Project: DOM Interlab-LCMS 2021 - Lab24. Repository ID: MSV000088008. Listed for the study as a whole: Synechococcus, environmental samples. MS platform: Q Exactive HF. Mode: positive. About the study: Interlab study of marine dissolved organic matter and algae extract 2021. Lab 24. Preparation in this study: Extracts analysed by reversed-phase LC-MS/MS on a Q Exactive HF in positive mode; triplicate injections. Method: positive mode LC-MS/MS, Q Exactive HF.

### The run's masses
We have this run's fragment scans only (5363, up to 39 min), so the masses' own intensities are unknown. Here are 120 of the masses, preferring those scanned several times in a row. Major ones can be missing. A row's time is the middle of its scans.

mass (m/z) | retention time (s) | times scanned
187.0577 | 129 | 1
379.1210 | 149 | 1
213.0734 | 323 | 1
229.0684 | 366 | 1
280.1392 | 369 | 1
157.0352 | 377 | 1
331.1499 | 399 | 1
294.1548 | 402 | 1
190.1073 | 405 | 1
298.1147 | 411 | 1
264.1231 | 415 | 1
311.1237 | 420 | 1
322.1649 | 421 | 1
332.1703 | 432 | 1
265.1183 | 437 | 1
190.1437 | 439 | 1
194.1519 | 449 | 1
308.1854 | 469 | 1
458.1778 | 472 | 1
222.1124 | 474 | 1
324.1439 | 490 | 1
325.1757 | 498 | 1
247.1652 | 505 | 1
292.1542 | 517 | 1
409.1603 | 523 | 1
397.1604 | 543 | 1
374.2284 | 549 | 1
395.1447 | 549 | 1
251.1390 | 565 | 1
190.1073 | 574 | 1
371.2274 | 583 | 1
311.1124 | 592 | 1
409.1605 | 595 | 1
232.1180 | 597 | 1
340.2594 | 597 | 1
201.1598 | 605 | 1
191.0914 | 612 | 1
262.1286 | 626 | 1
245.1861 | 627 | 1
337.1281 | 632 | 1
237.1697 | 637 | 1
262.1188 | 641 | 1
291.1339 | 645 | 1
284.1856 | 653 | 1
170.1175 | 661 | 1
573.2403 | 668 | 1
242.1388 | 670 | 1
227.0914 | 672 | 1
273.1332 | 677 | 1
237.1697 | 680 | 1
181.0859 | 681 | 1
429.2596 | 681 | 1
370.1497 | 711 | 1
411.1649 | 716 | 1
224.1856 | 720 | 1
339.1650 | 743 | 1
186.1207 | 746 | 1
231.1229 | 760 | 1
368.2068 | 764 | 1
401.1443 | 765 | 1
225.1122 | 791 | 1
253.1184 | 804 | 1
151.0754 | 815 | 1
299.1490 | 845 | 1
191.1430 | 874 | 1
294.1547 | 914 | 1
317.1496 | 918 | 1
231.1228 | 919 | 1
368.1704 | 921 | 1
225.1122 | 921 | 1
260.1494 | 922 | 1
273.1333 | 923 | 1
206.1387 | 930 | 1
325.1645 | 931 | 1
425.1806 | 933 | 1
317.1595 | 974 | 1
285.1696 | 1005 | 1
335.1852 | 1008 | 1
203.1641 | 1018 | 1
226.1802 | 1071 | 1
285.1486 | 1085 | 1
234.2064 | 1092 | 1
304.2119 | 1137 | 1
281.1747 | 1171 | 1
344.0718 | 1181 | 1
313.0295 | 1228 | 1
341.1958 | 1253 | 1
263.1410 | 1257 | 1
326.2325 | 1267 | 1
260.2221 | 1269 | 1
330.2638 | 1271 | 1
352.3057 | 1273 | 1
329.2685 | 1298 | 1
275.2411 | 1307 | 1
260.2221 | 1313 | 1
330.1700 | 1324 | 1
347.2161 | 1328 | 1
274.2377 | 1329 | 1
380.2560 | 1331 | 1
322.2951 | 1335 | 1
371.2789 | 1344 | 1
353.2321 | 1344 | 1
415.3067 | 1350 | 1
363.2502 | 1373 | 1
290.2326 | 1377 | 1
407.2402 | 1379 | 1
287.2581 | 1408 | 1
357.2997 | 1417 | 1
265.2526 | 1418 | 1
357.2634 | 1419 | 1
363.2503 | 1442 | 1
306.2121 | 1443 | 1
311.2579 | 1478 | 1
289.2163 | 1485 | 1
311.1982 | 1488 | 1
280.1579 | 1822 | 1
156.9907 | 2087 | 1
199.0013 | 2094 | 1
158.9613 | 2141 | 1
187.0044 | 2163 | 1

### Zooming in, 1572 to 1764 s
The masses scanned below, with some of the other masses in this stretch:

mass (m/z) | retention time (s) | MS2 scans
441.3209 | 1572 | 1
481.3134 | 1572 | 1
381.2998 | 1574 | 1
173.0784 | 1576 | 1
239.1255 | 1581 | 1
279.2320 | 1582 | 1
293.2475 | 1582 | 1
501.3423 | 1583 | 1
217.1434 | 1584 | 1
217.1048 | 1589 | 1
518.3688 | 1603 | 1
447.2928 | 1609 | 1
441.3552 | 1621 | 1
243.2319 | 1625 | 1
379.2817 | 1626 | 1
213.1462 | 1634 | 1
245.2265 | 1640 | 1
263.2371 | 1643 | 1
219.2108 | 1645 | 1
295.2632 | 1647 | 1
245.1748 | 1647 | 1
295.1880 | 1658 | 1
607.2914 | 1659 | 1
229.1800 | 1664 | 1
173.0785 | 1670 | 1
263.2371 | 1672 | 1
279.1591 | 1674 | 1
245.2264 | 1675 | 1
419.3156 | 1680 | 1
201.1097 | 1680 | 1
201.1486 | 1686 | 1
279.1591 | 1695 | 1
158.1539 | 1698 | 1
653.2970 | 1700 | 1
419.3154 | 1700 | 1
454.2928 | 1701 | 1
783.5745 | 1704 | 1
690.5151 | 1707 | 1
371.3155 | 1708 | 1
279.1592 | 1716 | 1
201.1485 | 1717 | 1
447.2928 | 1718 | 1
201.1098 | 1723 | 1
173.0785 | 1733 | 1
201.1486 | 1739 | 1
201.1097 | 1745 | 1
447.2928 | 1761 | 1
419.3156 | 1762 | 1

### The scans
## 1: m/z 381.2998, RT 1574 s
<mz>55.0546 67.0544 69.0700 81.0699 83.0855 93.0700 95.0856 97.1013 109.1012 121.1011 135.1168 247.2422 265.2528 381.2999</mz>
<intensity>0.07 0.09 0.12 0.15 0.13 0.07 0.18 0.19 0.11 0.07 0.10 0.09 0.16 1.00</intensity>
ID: Composition C23H41O4+; not identified further. Estimated probability 1.00. Likely class: Glycerolipids.
Fragment ions: 381.2999 precursor; 265.2528 C18H33O+ (loss of C5H8O3); 247.2422 C18H31+ (loss of C5H10O4); 135.1168 C10H15+; 121.1011 C9H13+; 109.1012 C8H13+; 97.1013 C7H13+; 95.0856 C7H11+; 93.0700 C7H9+; 83.0855 C6H11+; 81.0699 C6H9+; 69.0700 C5H9+; 67.0544 C5H7+; 55.0546 C4H7+

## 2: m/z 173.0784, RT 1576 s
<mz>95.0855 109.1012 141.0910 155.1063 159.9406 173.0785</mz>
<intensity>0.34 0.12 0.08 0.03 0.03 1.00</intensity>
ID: Best ion formula, uncertain: C6H14NaO4+. The call may need more than this one scan.

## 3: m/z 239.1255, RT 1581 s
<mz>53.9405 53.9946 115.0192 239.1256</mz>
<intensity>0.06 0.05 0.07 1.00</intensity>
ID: Composition C11H20NaO4+; not identified further. This ion alone may not settle the call.

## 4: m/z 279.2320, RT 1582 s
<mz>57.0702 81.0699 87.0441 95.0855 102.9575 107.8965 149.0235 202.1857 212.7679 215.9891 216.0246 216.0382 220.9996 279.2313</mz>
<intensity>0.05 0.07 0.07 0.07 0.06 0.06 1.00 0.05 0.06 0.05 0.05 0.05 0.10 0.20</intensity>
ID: Composition C18H31O2+; not identified further. May be an in-source fragment. Much of the strong signal is not assigned to this ion.

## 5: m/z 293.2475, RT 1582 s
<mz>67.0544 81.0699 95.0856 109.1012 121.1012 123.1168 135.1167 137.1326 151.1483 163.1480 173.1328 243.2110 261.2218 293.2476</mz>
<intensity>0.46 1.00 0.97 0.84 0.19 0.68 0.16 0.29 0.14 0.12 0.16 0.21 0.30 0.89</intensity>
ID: A weak lead: FA 18:3 methyl ester, C19H32O2, [M+H]+. Estimated probability 0.53.
Fragment ions: 293.2476 precursor; 261.2218 C18H29O+ (loss of CH4O); 243.2110 C18H27+; 163.1480 C12H19+ (loss of C7H14O2); 151.1483 C11H19+ (loss of C8H14O2); 137.1326 C10H17+ (loss of C9H16O2); 135.1167 C10H15+ (loss of C9H18O2); 123.1168 C9H15+ (loss of C10H18O2); 121.1012 C9H13+ (loss of C10H20O2); 109.1012 C8H13+ (loss of C11H20O2); 95.0856 C7H11+ (loss of C12H22O2); 81.0699 C6H9+; 67.0544 C5H7+

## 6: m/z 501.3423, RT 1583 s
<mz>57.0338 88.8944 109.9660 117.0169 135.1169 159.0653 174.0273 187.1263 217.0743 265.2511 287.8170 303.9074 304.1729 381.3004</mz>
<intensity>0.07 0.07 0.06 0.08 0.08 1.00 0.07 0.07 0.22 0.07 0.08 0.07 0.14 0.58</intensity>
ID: Tentatively 2,3-diacetyloxypropyl 10-acetyloxyoctadecanoate, CCCCCCCCC(CCCCCCCCC(=O)OCC(COC(C)=O)OC(C)=O)OC(C)=O or a related isomer (C27H48O8, [M+H]+). A better scan would help confirm this. Estimated probability 0.50.
Fragment ions: 381.3004 C23H41O4+ (loss of C4H8O4); 159.0653 C7H11O4+; 135.1169 C10H15+; 57.0338 C3H5O+

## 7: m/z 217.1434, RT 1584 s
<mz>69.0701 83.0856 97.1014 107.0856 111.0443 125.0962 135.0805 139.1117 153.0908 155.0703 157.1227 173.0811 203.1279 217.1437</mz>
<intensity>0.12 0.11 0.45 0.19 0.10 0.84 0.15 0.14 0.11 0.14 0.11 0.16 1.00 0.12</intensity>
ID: Tentatively Dimethyl azelate, COC(=O)CCCCCCCC(=O)OC or a related isomer (C11H20O4, [M+H]+). Estimated probability 0.52. Likely class: Fatty Acyls.
Fragment ions: 217.1437 precursor; 203.1279 C10H19O4+ (loss of CH2); 173.0811 C8H13O4+ (loss of C3H8); 157.1227 C9H17O2+ (loss of C2H4O2); 155.0703 C8H11O3+; 153.0908 C9H13O2+; 139.1117 C9H15O+ (loss of C2H6O3); 135.0805 C9H11O+; 125.0962 C8H13O+ (loss of C3H8O3); 111.0443 C6H7O2+; 107.0856 C8H11+; 97.1014 C7H13+ (loss of C4H8O4); 83.0856 C6H11+ (loss of C5H10O4); 69.0701 C5H9+ (loss of C6H12O4)
Ranked candidates for C11H20O4 [M+H]+: Dimethyl azelate, COC(=O)CCCCCCCC(=O)OC, p=0.40; 10-Methoxy-10-oxodecanoic acid, COC(=O)CCCCCCCCC(=O)O, p=0.04; none of these, p=0.56

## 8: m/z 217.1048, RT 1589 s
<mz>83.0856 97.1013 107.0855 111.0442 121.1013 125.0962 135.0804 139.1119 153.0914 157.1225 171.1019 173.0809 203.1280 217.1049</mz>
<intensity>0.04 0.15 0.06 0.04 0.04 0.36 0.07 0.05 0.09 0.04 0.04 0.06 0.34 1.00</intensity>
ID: By mass alone: 173.0809 C8H13O4+, 107.0855 C8H11+. Formula: undetermined. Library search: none.

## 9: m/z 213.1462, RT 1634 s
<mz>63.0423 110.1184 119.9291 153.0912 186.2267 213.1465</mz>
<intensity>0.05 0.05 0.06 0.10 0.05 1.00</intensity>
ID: Composition C10H22NaO3+; not identified further. This ion alone may not settle the call.

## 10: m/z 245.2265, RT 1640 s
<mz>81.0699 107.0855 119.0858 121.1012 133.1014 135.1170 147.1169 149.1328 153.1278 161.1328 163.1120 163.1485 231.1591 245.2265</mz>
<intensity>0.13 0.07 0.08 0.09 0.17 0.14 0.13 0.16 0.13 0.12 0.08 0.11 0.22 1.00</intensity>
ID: Composition C18H29+; not identified further. This ion alone may not settle the call. Estimated probability 0.98.
Fragment ions: 245.2265 precursor; 163.1485 C12H19+ (loss of C6H10); 161.1328 C12H17+ (loss of C6H12); 149.1328 C11H17+ (loss of C7H12); 147.1169 C11H15+ (loss of C7H14); 135.1170 C10H15+ (loss of C8H14); 133.1014 C10H13+ (loss of C8H16); 121.1012 C9H13+ (loss of C9H16); 119.0858 C9H11+ (loss of C9H18); 107.0855 C8H11+ (loss of C10H18); 81.0699 C6H9+ (loss of C12H20)

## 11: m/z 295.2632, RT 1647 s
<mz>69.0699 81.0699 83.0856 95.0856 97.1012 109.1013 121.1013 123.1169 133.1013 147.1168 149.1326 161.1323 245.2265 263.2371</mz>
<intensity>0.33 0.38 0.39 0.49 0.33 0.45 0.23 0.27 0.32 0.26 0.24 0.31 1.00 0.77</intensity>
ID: A weak lead: FA 18:1;O methyl ester, C19H36O3, [M+H-H2O]+. Estimated probability 0.66.
Fragment ions: 263.2371 C18H31O+ (loss of CH4O); 245.2265 C18H29+; 161.1323 C12H17+; 149.1326 C11H17+ (loss of C8H18O2); 147.1168 C11H15+; 133.1013 C10H13+; 123.1169 C9H15+ (loss of C10H20O2); 121.1013 C9H13+ (loss of C10H22O2); 109.1013 C8H13+ (loss of C11H22O2); 97.1012 C7H13+ (loss of C12H22O2); 95.0856 C7H11+; 83.0856 C6H11+; 81.0699 C6H9+; 69.0699 C5H9+

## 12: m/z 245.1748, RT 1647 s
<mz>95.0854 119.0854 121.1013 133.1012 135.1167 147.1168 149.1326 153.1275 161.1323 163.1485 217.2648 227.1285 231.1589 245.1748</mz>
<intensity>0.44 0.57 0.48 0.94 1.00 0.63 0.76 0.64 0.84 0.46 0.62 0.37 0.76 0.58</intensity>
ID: Likely formula C13H24O4 ([M+H]+, ion C13H25O4+). Estimated probability 0.93.
Fragment ions: 245.1748 precursor; 231.1589 C12H23O4+ (loss of CH2); 163.1485 C12H19+; 161.1323 C12H17+; 153.1275 C10H17O+ (loss of C3H8O3); 149.1326 C11H17+; 147.1168 C11H15+; 135.1167 C10H15+; 133.1012 C10H13+; 121.1013 C9H13+; 119.0854 C9H11+; 95.0854 C7H11+ (loss of C6H14O4)

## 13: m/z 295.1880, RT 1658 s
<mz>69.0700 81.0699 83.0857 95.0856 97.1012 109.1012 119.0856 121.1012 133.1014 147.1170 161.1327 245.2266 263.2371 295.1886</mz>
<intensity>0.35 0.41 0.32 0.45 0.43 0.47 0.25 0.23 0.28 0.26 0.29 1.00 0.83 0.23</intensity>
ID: By mass alone: 109.1012 C8H13+, 97.1012 C7H13+, 95.0856 C7H11+, 83.0857 C6H11+, 81.0699 C6H9+, 69.0700 C5H9+. Formula: undetermined. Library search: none.

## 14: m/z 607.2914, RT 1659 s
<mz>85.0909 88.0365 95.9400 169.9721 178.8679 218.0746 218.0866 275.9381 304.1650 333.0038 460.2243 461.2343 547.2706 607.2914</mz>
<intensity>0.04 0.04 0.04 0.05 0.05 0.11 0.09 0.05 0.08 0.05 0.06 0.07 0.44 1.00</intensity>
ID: Mass differences fit C2H4O2 to 547.2706, C6H10O4 to 461.2343. Formula: undetermined. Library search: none.

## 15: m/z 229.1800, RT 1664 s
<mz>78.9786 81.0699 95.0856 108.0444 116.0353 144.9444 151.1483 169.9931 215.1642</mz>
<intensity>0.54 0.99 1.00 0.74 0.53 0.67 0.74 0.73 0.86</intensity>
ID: Best ion formula, uncertain: C13H25O3+. Estimated probability 0.65.
Fragment ions: 215.1642 C12H23O3+ (loss of CH2); 151.1483 C11H19+ (loss of C2H6O3); 95.0856 C7H11+ (loss of C6H14O3); 81.0699 C6H9+ (loss of C7H16O3)
Ranked candidates for C13H24O3 [M+H]+: methyl 1-(6-hydroxyhexyl)cyclopentane-1-carboxylate, COC(=O)C1(CCCCCCO)CCCC1, p=0.08; 3-methylbutyl 2-(1-hydroxycyclohexyl)acetate, CC(C)CCOC(=O)CC1(O)CCCCC1, p=0.03; none of these, p=0.89

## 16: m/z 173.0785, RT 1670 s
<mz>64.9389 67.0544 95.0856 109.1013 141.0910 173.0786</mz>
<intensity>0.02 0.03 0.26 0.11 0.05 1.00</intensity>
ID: Best ion formula, uncertain: C6H14NaO4+. The call may need more than this one scan.

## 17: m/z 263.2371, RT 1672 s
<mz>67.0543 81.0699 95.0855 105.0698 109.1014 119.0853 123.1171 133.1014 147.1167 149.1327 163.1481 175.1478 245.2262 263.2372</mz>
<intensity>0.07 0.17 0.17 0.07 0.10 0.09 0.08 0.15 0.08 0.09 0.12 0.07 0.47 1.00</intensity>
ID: Probably FA 18:2, C18H32O2, as [M+H-H2O]+. Estimated probability 0.80.
Fragment ions: 263.2372 precursor; 245.2262 C18H29+ (loss of H2O); 175.1478 C13H19+ (loss of C5H12O); 163.1481 C12H19+ (loss of C6H12O); 149.1327 C11H17+ (loss of C7H14O); 147.1167 C11H15+ (loss of C7H16O); 133.1014 C10H13+ (loss of C8H18O); 123.1171 C9H15+ (loss of C9H16O); 119.0853 C9H11+ (loss of C9H20O); 109.1014 C8H13+ (loss of C10H18O); 105.0698 C8H9+ (loss of C10H22O); 95.0855 C7H11+ (loss of C11H20O); 81.0699 C6H9+ (loss of C12H22O); 67.0543 C5H7+ (loss of C13H24O)

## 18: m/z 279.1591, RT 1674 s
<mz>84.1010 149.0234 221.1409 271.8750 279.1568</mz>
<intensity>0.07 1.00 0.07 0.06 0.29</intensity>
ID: Likely formula C16H22O4 ([M+H]+, ion C16H23O4+). Estimated probability 0.87. Likely class: Benzene and substituted derivatives.
Fragment ions: 279.1568 precursor; 149.0234 C8H5O3+ (loss of C8H18O)
Ranked candidates for C16H22O4 [M+H]+: Dibutyl phthalate, CCCCOC(=O)c1ccccc1C(=O)OCCCC, p=0.26; Octyl hydrogen phthalate, CCCCCCCCOC(=O)c1ccccc1C(=O)O, p=0.05; Diisobutyl phthalate, CC(C)COC(=O)c1ccccc1C(=O)OCC(C)C, p=0.05; none of these, p=0.64

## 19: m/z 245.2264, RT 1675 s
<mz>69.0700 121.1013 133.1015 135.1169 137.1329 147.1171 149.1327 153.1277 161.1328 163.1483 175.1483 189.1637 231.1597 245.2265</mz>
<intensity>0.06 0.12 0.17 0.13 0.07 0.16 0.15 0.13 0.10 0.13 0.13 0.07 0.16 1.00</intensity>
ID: Composition C18H29+; not identified further. A better scan would help confirm this. Estimated probability 0.97.
Fragment ions: 245.2265 precursor; 189.1637 C14H21+ (loss of C4H8); 175.1483 C13H19+ (loss of C5H10); 163.1483 C12H19+ (loss of C6H10); 161.1328 C12H17+ (loss of C6H12); 149.1327 C11H17+ (loss of C7H12); 147.1171 C11H15+ (loss of C7H14); 137.1329 C10H17+ (loss of C8H12); 135.1169 C10H15+ (loss of C8H14); 133.1015 C10H13+ (loss of C8H16); 121.1013 C9H13+ (loss of C9H16); 69.0700 C5H9+ (loss of C13H20)
Ranked candidates for C18H30O [M+H-H2O]+: octadeca-7,9,12,15-tetraen-6-ol, CCC=CCC=CCC=CC=CC(O)CCCCC, p=0.23; octadeca-6,10,12,15-tetraen-9-ol, CCC=CCC=CC=CC(O)CC=CCCCCC, p=0.19; octadeca-4,6,9,12-tetraen-3-ol, CCCCCC=CCC=CCC=CC=CC(O)CC, p=0.07; octadeca-3,5,9,12-tetraen-7-ol, CCC=CC=CC(O)CC=CCC=CCCCCC, p=0.06; none of these, p=0.45

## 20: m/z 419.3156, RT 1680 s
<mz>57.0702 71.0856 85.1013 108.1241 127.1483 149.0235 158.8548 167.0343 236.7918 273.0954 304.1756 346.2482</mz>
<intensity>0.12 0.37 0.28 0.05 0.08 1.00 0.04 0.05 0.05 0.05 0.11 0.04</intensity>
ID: Candidate ion formulas, none certain: C26H43O4+ 0.84. Under C26H43O4+: fragment formulas: 167.0343 C8H7O4+, 149.0235 C8H5O3+, 127.1483 C9H19+, 85.1013 C6H13+, 71.0856 C5H11+, 57.0702 C4H9+. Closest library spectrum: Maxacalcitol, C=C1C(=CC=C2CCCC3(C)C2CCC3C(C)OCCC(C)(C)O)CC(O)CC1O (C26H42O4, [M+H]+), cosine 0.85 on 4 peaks; too weak to name it. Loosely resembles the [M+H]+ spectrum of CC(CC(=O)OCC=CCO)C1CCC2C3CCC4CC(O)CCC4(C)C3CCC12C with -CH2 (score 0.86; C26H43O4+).

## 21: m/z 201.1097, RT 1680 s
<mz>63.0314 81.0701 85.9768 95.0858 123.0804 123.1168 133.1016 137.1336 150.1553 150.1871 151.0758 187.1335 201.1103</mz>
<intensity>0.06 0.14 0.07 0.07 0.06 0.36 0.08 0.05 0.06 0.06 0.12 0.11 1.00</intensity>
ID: Best ion formula, uncertain: C8H18NaO4+. A better scan would help confirm this.

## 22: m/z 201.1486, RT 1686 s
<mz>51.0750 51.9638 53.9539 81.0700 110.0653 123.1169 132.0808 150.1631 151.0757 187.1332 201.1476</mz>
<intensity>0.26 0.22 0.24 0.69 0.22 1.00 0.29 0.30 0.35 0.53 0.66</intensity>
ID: Likely formula C11H20O3 ([M+H]+, ion C11H21O3+). Estimated probability 0.80.
Fragment ions: 201.1476 precursor; 187.1332 C10H19O3+ (loss of CH2); 123.1169 C9H15+ (loss of C2H6O3); 81.0700 C6H9+ (loss of C5H12O3)

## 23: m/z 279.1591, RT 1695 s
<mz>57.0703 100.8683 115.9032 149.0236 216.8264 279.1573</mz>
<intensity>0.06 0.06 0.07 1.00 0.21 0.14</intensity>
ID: Likely formula C16H22O4 ([M+H]+, ion C16H23O4+). Estimated probability 0.90. Likely class: Benzene and substituted derivatives.
Fragment ions: 279.1573 precursor; 149.0236 C8H5O3+ (loss of C8H18O); 57.0703 C4H9+
Ranked candidates for C16H22O4 [M+H]+: Diisobutyl phthalate, CC(C)COC(=O)c1ccccc1C(=O)OCC(C)C, p=0.26; Dibutyl phthalate, CCCCOC(=O)c1ccccc1C(=O)OCCCC, p=0.20; none of these, p=0.54

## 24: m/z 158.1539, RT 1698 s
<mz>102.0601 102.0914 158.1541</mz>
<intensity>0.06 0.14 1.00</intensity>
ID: Likely formula C9H19NO ([M+H]+, ion C9H20NO+). A better scan would help confirm this. Estimated probability 0.86.
Fragment ions: 158.1541 precursor; 102.0914 C5H12NO+ (loss of C4H8)

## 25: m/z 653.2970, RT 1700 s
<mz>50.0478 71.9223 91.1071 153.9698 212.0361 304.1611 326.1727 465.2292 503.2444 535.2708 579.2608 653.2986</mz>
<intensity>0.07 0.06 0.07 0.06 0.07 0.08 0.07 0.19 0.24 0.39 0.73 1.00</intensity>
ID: Likely formula C37H40N4O7 ([M+H]+, ion C37H41N4O7+). Estimated probability 0.73.
Fragment ions: 653.2986 precursor; 579.2608 C34H35N4O5+ (loss of C3H6O2); 465.2292 C29H29N4O2+ (loss of C8H12O5)
Ranked candidates for C37H40N4O7 [M+H]+: CCC1=C(C)C2=NC1=CC1=NC3=C(C4=NC(=CC5=NC(=C2)C(CC)=C5C)C(C)C4CCC(=O)OC)C(OC)(C(=O)OC)OC(=O)C3=C1C (in silico), p=0.12; C=Cc1c2[nH]c(c1C)C=C1N=C(C(=C(O)C(=O)OC)C3=NC(=CC4=NC(=C2)C(C)=C4CC)C(C)=C3C(=O)OC)C(CCC(=O)OC)C1C, p=0.04; none of these, p=0.84

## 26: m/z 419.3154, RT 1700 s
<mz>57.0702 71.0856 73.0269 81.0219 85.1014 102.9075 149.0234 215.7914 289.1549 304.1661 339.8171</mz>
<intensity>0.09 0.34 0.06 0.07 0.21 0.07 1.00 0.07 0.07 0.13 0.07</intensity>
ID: Candidate ion formulas, none certain: C26H43O4+ 0.66. The first would be C26H42O4 as [M+H]+. Under C26H43O4+: assigned ions: 149.0234 C8H5O3+, 85.1014 C6H13+, 71.0856 C5H11+, 57.0702 C4H9+. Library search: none.

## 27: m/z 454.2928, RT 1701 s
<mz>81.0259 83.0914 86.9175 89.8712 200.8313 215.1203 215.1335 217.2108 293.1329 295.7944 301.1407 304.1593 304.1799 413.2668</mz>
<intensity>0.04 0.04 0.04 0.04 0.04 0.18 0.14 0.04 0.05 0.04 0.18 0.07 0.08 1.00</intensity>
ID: Best ion formula, uncertain: C21H45NO7P+. A better scan would help confirm this. Estimated probability 0.73.
Fragment ions: 413.2668 C19H42O7P+ (loss of C2H3N); 301.1407 C11H26O7P+ (loss of C10H19N)

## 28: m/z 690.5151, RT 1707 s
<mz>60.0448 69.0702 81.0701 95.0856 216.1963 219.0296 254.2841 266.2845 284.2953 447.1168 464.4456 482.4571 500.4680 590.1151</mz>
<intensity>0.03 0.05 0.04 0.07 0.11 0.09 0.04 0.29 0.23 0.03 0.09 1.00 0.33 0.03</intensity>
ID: Probably HexCer 31:1;O4, C37H71NO10, as [M+H]+. Estimated probability 0.79.
Fragment ions: 500.4680 C30H62NO4+ (loss of C7H10O6); 482.4571 C30H60NO3+; 464.4456 C30H58NO2+; 284.2953 C18H38NO+; 266.2845 C18H36N+; 254.2841 C17H36N+; 219.0296 C11H7O5+; 216.1963 C12H26NO2+; 95.0856 C7H11+; 81.0701 C6H9+; 69.0702 C5H9+

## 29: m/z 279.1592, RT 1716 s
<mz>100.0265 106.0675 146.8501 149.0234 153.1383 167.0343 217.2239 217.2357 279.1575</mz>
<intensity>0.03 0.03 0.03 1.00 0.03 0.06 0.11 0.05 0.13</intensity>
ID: Likely formula C16H22O4 ([M+H]+, ion C16H23O4+). Estimated probability 0.98. Likely class: Benzene and substituted derivatives.
Fragment ions: 279.1575 precursor; 167.0343 C8H7O4+ (loss of C8H16); 149.0234 C8H5O3+ (loss of C8H18O)
Ranked candidates for C16H22O4 [M+H]+: Dibutyl phthalate, CCCCOC(=O)c1ccccc1C(=O)OCCCC, p=0.21; Diisobutyl phthalate, CC(C)COC(=O)c1ccccc1C(=O)OCC(C)C, p=0.06; Octyl hydrogen phthalate, CCCCCCCCOC(=O)c1ccccc1C(=O)O, p=0.05; none of these, p=0.68

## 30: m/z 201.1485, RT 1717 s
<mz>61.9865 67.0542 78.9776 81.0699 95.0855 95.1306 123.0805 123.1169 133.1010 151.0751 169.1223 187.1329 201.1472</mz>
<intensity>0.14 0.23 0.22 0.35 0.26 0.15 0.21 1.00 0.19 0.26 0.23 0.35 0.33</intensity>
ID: Likely formula C11H20O3 ([M+H]+, ion C11H21O3+). Estimated probability 0.85.
Fragment ions: 201.1472 precursor; 187.1329 C10H19O3+ (loss of CH2); 169.1223 C10H17O2+ (loss of CH4O); 133.1010 C10H13+; 123.1169 C9H15+ (loss of C2H6O3); 123.0805 C8H11O+; 95.0855 C7H11+ (loss of C4H10O3); 81.0699 C6H9+ (loss of C5H12O3); 67.0542 C5H7+ (loss of C6H14O3)

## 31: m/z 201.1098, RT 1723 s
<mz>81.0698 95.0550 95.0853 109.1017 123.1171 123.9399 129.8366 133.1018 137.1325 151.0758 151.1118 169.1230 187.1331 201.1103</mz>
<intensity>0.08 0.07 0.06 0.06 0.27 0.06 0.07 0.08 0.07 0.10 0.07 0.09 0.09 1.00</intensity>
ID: Best ion formula, uncertain: C8H18NaO4+. A better scan would help confirm this.

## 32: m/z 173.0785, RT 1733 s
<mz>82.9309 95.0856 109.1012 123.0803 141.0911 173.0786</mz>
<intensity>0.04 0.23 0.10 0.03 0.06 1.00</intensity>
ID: Formula: undetermined. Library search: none.

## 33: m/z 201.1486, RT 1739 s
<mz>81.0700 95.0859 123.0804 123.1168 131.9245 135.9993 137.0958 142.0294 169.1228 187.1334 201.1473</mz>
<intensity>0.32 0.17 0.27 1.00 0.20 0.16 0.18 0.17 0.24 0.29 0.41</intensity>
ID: Likely formula C11H20O3 ([M+H]+, ion C11H21O3+). Estimated probability 0.83.
Fragment ions: 201.1473 precursor; 187.1334 C10H19O3+ (loss of CH2); 169.1228 C10H17O2+ (loss of CH4O); 137.0958 C9H13O+; 123.1168 C9H15+ (loss of C2H6O3); 123.0804 C8H11O+; 95.0859 C7H11+ (loss of C4H10O3); 81.0700 C6H9+ (loss of C5H12O3)

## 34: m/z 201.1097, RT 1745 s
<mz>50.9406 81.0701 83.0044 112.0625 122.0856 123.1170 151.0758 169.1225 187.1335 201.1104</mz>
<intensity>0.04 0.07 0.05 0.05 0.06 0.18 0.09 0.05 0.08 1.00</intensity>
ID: Best ion formula, uncertain: C8H18NaO4+. The call may need more than this one scan.

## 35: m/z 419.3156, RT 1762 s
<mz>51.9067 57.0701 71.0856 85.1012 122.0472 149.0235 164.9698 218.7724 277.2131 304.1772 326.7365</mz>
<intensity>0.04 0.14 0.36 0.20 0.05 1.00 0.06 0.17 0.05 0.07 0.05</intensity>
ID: Candidate ion formulas, none certain: C26H43O4+ 0.72. The first would be C26H42O4 as [M+H]+. Under C26H43O4+: fragment formulas: 149.0235 C8H5O3+, 85.1012 C6H13+, 71.0856 C5H11+, 57.0701 C4H9+. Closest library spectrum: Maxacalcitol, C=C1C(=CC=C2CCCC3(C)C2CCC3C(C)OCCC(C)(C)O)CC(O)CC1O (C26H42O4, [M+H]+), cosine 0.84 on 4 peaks; too weak to name it.

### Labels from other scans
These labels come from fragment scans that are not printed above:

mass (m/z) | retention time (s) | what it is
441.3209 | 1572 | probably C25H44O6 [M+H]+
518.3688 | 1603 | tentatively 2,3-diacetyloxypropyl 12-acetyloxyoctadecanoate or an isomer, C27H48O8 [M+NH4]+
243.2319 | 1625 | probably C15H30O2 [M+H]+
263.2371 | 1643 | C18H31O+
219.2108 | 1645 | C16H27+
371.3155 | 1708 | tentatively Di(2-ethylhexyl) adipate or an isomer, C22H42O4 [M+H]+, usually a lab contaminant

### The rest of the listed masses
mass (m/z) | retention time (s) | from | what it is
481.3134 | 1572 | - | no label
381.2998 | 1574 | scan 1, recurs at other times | C23H41O4+ (perhaps background, or a peak's tail)
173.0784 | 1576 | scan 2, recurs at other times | tentatively C6H14NaO4+ (perhaps background, or a peak's tail)
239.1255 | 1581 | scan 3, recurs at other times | probably C11H20NaO4+ (perhaps background, or a peak's tail)
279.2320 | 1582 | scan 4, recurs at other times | probably C18H31O2+ (the spectrum may be mixed) (perhaps background, or a peak's tail)
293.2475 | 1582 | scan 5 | tentatively FA 18:3 methyl ester, C19H32O2 [M+H]+
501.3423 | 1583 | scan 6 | tentatively 2,3-diacetyloxypropyl 10-acetyloxyoctadecanoate or an isomer, C27H48O8 [M+H]+
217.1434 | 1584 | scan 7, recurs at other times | tentatively Dimethyl azelate or an isomer, C11H20O4 [M+H]+ (perhaps background, or a peak's tail)
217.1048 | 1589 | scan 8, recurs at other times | no label (perhaps background, or a peak's tail)
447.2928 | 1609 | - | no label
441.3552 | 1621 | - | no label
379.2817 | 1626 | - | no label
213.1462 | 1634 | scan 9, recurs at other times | probably C10H22NaO3+ (perhaps background, or a peak's tail)
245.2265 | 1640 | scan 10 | probably C18H29+
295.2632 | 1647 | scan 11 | tentatively FA 18:1;O methyl ester, C19H36O3 [M+H-H2O]+
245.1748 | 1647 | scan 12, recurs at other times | probably C13H24O4 [M+H]+ (perhaps background, or a peak's tail)
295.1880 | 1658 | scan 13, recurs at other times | no label (perhaps background, or a peak's tail)
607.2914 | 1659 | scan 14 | no label
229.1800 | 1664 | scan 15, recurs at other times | tentatively C13H25O3+ (perhaps background, or a peak's tail)
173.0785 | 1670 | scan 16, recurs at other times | tentatively C6H14NaO4+ (perhaps background, or a peak's tail)
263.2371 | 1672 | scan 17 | likely FA 18:2, C18H32O2 [M+H-H2O]+
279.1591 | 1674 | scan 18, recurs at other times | probably C16H22O4 [M+H]+ (perhaps background, or a peak's tail)
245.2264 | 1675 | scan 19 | probably C18H29+
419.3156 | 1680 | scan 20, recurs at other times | no label (perhaps background, or a peak's tail)
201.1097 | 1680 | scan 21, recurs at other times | tentatively C8H18NaO4+ (perhaps background, or a peak's tail)
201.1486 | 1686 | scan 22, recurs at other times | probably C11H20O3 [M+H]+ (perhaps background, or a peak's tail)
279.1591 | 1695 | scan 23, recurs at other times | probably C16H22O4 [M+H]+ (perhaps background, or a peak's tail)
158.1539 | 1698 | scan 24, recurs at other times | probably C9H19NO [M+H]+ (perhaps background, or a peak's tail)
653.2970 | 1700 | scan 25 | probably C37H40N4O7 [M+H]+
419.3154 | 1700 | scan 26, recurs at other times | no label (perhaps background, or a peak's tail)
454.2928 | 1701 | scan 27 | tentatively C21H45NO7P+
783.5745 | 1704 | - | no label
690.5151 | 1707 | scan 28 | likely HexCer 31:1;O4, C37H71NO10 [M+H]+
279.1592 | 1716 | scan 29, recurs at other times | probably C16H22O4 [M+H]+ (perhaps background, or a peak's tail)
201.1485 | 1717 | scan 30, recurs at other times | probably C11H20O3 [M+H]+ (perhaps background, or a peak's tail)
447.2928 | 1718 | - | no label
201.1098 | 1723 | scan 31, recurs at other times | tentatively C8H18NaO4+ (perhaps background, or a peak's tail)
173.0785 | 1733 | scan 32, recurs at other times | no label (perhaps background, or a peak's tail)
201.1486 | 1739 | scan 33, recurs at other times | probably C11H20O3 [M+H]+ (perhaps background, or a peak's tail)
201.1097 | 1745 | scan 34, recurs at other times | tentatively C8H18NaO4+ (perhaps background, or a peak's tail)
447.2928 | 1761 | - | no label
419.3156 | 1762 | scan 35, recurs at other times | no label (perhaps background, or a peak's tail)